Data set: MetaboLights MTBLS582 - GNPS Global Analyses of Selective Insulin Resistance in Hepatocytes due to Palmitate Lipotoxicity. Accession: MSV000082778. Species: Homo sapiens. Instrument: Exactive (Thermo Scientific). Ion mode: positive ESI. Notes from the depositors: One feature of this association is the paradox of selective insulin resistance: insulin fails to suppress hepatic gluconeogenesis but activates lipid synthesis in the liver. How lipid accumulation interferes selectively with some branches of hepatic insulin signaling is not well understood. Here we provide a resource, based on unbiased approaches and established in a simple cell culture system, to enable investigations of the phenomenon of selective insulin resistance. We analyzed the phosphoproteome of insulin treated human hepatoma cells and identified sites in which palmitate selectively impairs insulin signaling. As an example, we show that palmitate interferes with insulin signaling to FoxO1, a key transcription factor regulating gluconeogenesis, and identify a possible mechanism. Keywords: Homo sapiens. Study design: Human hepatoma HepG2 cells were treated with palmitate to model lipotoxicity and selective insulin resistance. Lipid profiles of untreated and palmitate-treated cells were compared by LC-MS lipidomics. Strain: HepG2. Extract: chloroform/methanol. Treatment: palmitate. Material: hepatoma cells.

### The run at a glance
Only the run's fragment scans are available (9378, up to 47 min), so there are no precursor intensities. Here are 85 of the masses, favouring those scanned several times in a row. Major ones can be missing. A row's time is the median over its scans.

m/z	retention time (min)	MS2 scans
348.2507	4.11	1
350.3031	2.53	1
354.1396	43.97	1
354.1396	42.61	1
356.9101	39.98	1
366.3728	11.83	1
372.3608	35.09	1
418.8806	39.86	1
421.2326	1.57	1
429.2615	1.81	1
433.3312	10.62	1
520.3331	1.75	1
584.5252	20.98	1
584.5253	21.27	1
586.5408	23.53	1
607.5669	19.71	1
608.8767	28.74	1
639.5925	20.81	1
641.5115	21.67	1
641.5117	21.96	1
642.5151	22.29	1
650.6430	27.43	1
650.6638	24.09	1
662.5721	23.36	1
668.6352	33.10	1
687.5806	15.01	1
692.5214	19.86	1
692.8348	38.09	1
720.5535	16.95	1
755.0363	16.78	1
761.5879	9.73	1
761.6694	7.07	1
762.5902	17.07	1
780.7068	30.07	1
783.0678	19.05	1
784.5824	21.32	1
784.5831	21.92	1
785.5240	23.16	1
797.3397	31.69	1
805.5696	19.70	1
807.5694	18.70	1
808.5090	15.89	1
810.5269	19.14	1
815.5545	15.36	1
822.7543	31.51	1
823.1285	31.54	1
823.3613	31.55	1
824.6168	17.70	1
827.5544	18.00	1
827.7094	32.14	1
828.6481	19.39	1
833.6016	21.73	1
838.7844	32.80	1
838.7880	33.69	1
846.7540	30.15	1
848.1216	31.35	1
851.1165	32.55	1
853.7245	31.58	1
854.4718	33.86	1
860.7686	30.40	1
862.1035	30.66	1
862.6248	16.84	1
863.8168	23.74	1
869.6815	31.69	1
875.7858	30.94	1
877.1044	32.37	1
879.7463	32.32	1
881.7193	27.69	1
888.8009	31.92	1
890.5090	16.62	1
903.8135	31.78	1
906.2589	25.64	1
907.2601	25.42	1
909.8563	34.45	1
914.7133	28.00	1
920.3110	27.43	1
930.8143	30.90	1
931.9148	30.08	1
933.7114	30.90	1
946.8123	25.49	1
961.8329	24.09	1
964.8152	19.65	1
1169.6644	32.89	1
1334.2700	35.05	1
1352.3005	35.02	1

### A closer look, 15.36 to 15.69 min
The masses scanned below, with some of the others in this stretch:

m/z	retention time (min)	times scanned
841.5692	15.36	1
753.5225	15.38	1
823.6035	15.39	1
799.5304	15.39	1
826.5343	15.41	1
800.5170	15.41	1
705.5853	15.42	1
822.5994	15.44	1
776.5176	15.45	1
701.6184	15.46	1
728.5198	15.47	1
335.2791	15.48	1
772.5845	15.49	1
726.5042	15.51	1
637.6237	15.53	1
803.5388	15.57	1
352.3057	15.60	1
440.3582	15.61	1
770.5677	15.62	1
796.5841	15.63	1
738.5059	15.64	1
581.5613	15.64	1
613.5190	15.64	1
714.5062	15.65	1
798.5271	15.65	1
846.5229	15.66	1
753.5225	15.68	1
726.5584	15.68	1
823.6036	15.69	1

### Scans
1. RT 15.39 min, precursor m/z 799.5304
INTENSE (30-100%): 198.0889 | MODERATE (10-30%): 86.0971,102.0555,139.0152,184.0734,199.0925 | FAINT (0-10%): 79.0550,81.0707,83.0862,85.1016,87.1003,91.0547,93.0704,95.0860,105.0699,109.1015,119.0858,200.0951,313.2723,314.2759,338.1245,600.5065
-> By mass alone: 102.0555 C4H8NO2+, 95.0860 C7H11+, 86.0971 C5H12N+. No formula scored well. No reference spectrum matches.

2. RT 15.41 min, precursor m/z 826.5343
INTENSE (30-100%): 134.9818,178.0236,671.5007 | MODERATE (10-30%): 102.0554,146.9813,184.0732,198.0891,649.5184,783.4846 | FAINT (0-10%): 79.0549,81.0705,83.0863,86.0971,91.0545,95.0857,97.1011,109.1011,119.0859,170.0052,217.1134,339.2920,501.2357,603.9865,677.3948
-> Probably PC 38:7, C46H78NO8P, as [M+Na]+. Another ion of the same compound would help confirm this. Estimated probability 0.77.
Peaks: 783.4846: C43H71NNaO8P+• | 671.5007: C36H73NaO7P+ (loss of C10H5NO) | 178.0236: C7H7NaO4+• | 134.9818: CH5NaO4P+ | 119.0859: C9H11+ | 102.0554: C4H8NO2+ | 95.0857: C7H11+ | 86.0971: C5H12N+ | 83.0863: C6H11+ | 81.0705: C6H9+

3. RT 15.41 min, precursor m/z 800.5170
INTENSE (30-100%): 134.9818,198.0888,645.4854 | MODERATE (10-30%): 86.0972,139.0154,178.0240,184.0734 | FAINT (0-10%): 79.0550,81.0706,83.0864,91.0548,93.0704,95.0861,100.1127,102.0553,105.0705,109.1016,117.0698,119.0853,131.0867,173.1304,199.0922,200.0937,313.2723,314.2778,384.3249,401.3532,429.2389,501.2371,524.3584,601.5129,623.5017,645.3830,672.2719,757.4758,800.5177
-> By mass alone: 102.0553 C4H8NO2+, 95.0861 C7H11+, 86.0972 C5H12N+. No formula scored well. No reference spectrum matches.

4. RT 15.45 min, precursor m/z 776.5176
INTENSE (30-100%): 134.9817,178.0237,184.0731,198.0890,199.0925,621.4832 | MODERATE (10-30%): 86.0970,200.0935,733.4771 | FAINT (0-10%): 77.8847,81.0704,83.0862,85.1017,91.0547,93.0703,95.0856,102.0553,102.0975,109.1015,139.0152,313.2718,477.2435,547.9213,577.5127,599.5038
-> By mass alone: 109.1015 C8H13+, 95.0856 C7H11+, 86.0970 C5H12N+, 81.0704 C6H9+. No formula scored well. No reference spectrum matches.

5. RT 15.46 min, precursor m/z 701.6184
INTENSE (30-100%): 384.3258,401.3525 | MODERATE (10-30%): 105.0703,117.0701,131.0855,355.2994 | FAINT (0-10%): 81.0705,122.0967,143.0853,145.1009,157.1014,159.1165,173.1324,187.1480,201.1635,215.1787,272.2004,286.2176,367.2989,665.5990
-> Best ion formula, uncertain: C44H81N2O4+. Estimated probability 0.67. Class: Fatty Acyls.
Peaks: 665.5990: C44H77N2O2+ (loss of 2 H2O) | 145.1009: C11H13+ | 131.0855: C10H11+ | 117.0701: C9H9+ | 105.0703: C8H9+
Possible structures for C44H80N2O4 [M+H]+ (probability): CCCCCCC(O)CCCCCCCCCCC(=O)NCc1cccc(CNC(=O)CCCCCCCCCCC(O)CCCCCC)c1 (0.42) | other (0.58)

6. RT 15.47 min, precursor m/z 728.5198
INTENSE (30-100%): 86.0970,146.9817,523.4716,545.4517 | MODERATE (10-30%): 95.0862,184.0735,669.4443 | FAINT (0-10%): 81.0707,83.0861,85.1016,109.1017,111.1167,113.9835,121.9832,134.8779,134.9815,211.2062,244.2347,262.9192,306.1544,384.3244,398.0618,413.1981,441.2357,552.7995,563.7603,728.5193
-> C38H76NNaO8P+; most likely C38H76NO8P as [M+Na]+. No structure assigned. Estimated probability 0.91. Class: Glycerophospholipids.
Peaks: 728.5193: C38H76NNaO8P+ precursor | 523.4716: C31H64NaO4+ | 146.9817: C2H5NaO4P+ | 95.0862: C7H11+ | 86.0970: C5H12N+ | 85.1016: C6H13+ | 81.0707: C6H9+

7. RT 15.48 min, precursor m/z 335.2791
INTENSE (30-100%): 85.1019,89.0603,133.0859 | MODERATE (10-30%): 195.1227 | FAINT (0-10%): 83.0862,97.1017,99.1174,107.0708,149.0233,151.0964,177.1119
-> C18H39O5+; most likely C18H38O5 as [M+H]+. No structure assigned. Estimated probability 0.98. Class: Organooxygen compounds.
Peaks: 195.1227: C8H19O5+ (loss of C10H20) | 151.0964: C6H15O4+ (loss of C12H24O) | 107.0708: C4H11O3+ | 85.1019: C6H13+ | 83.0862: C6H11+

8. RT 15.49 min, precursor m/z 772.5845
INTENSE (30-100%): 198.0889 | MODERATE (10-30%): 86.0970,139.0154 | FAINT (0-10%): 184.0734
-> Composition C43H83NO8P+; not identified further. Estimated probability 0.98. Class: Glycerophospholipids.
Peaks: 198.0889: C6H17NO4P+ | 184.0734: C5H15NO4P+ | 139.0154: C3H8O4P+ | 86.0970: C5H12N+

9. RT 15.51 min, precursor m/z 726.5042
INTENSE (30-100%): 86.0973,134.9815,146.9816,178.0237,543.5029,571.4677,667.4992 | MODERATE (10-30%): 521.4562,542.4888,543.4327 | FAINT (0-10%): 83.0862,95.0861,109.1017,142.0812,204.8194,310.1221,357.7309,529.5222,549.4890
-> Probably PC 30:1, C38H74NO8P, as [M+Na]+. This scan alone may not settle the call. Estimated probability 0.71.
Peaks: 543.5029: C36H65NO2+• | 529.5222: C33H69O4+ (loss of C5H5NNaO4P) | 521.4562: C31H62NaO4+ | 178.0237: C3H10NNaO4P+ | 146.9816: C2H5NaO4P+ | 134.9815: CH5NaO4P+ | 109.1017: C8H13+ | 95.0861: C7H11+ | 86.0973: C5H12N+ | 83.0862: C6H11+

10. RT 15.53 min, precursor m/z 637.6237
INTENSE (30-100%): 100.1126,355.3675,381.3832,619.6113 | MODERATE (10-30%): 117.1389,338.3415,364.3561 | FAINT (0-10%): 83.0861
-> By mass alone: 117.1389 C6H17N2+, 100.1126 C6H14N+, 83.0861 C6H11+. No formula scored well. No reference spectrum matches.

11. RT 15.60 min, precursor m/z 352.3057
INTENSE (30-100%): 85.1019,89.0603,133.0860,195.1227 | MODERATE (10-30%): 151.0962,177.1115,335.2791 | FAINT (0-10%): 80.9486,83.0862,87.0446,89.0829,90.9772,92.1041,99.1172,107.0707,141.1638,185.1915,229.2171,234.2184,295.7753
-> C18H42NO5+; most likely C18H38O5 as [M+NH4]+. No structure assigned. Estimated probability 0.99. Class: Organooxygen compounds.
Peaks: 195.1227: C8H19O5+ (loss of C10H23N) | 151.0962: C6H15O4+ | 141.1638: C10H21+ | 107.0707: C4H11O3+ | 85.1019: C6H13+ | 83.0862: C6H11+
Possible structures for C18H38O5 [M+NH4]+ (probability): 2-[2-[2-(2-decoxyethoxy)ethoxy]ethoxy]ethanol, CCCCCCCCCCOCCOCCOCCOCCO (0.20) | 2-[2-[2-[2-(8-methylnonoxy)ethoxy]ethoxy]ethoxy]ethanol, CC(C)CCCCCCCOCCOCCOCCOCCO (0.05) | other (0.75)

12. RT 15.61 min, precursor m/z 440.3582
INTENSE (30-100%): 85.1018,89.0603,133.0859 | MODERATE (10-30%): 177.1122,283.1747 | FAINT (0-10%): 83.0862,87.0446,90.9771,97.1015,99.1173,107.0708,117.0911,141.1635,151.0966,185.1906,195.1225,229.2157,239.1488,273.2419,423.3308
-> C22H50NO7+; most likely C22H46O7 as [M+NH4]+. No structure assigned. Estimated probability 0.99. Class: Organooxygen compounds.
Peaks: 177.1122: C8H17O4+ | 141.1635: C10H21+ | 133.0859: C6H13O3+ | 117.0911: C6H13O2+ | 99.1173: C7H15+ | 89.0603: C4H9O2+ | 85.1018: C6H13+ | 83.0862: C6H11+
Possible structures for C22H46O7 [M+NH4]+ (probability): CCCCCCCCCCOCCOCCOCCOCCOCCOCCO (0.45) | CC(C)CCCCCCCOCCOCCOCCOCCOCCOCCO (0.06) | other (0.49)

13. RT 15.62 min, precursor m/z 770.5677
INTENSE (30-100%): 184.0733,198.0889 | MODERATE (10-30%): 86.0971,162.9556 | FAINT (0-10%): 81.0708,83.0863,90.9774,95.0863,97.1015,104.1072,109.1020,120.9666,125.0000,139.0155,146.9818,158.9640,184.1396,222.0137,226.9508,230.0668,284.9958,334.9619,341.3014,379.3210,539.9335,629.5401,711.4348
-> Best ion formula, uncertain: C43H81NO8P+.
Peaks: 198.0889: C6H17NO4P+ | 184.0733: C5H15NO4P+ | 139.0155: C3H8O4P+ | 125.0000: C2H6O4P+ | 86.0971: C5H12N+

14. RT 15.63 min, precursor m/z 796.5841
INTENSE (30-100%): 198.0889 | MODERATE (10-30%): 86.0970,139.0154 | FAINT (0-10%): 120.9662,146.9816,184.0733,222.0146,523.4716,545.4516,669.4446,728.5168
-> Best ion formula, uncertain: C45H83NO8P+.
Peaks: 198.0889: C6H17NO4P+ | 184.0733: C5H15NO4P+ | 139.0154: C3H8O4P+ | 86.0970: C5H12N+

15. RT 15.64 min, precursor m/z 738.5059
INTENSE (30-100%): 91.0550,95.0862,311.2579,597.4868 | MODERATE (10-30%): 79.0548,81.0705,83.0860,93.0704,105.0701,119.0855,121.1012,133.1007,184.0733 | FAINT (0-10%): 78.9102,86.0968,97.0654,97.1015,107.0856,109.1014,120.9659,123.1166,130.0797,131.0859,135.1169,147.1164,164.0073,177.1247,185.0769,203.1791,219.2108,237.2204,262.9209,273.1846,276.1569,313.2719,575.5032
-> Composition C39H74NNaO8P+; not identified further. Estimated probability 0.94. Class: Glycerophospholipids. Another ion of the same compound would help confirm this.
Peaks: 597.4868: C37H66NaO4+ (loss of C2H8NO4P) | 575.5032: C35H68NaO4+ (loss of C4H6NO4P) | 311.2579: C17H36NaO3+ | 273.1846: C16H26NaO2+ | 237.2204: C14H30NaO+ | 219.2108: C16H27+ | 135.1169: C10H15+ | 133.1007: C10H13+ | 131.0859: C10H11+ | 123.1166: C9H15+ | 121.1012: C9H13+ | 119.0855: C9H11+ | 109.1014: C8H13+ | 107.0856: C8H11+ | 105.0701: C8H9+ | 97.1015: C7H13+ | 97.0654: C6H9O+ | 95.0862: C7H11+ | 93.0704: C7H9+ | 91.0550: C7H7+ | 86.0968: C5H12N+ | 83.0860: C6H11+ | 81.0705: C6H9+ | 79.0548: C6H7+

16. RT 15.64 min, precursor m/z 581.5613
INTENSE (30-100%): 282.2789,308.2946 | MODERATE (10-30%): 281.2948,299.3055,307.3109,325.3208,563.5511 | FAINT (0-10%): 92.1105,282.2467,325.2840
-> C36H73N2O3+; most likely C36H72N2O3 as [M+H]+. No structure assigned.

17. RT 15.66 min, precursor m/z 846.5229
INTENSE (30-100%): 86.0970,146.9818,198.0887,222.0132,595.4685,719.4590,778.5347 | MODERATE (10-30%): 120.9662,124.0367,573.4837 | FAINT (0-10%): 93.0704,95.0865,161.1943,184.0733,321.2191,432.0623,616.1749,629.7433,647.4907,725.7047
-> Best ion formula, uncertain: C45H78NNaO10P+. Another ion of the same compound would help confirm this.

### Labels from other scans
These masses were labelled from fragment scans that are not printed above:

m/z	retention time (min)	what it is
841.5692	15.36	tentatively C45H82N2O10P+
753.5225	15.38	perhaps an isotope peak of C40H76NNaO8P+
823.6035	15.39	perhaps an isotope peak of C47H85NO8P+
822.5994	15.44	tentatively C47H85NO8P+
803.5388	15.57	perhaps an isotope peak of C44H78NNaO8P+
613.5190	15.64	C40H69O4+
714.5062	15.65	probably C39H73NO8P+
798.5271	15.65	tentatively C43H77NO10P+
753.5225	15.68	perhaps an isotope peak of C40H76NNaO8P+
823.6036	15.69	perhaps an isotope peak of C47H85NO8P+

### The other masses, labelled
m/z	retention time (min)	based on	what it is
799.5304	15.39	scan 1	unlabelled
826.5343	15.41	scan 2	likely PC 38:7, C46H78NO8P [M+Na]+
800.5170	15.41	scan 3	unlabelled
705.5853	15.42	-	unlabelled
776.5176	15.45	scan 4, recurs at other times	unlabelled (perhaps background, or a peak's tail)
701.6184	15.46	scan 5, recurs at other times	tentatively C44H81N2O4+ (perhaps background, or a peak's tail)
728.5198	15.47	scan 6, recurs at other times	probably C38H76NO8P [M+Na]+ (perhaps background, or a peak's tail)
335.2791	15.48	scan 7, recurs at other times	probably C18H38O5 [M+H]+ (perhaps background, or a peak's tail)
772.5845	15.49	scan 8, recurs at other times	C43H83NO8P+ (perhaps background, or a peak's tail)
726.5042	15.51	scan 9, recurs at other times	likely PC 30:1, C38H74NO8P [M+Na]+ (perhaps background, or a peak's tail)
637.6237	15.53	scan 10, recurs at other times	unlabelled (perhaps background, or a peak's tail)
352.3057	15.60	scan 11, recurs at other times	probably C18H38O5 [M+NH4]+ (perhaps background, or a peak's tail)
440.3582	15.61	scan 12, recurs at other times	probably C22H46O7 [M+NH4]+ (perhaps background, or a peak's tail)
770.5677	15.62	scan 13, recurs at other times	tentatively C43H81NO8P+ (perhaps background, or a peak's tail)
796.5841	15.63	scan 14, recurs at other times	tentatively C45H83NO8P+ (perhaps background, or a peak's tail)
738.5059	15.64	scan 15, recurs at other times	probably C39H74NNaO8P+ (perhaps background, or a peak's tail)
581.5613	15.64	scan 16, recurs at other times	probably C36H72N2O3 [M+H]+ (perhaps background, or a peak's tail)
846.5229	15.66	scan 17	tentatively C45H78NNaO10P+
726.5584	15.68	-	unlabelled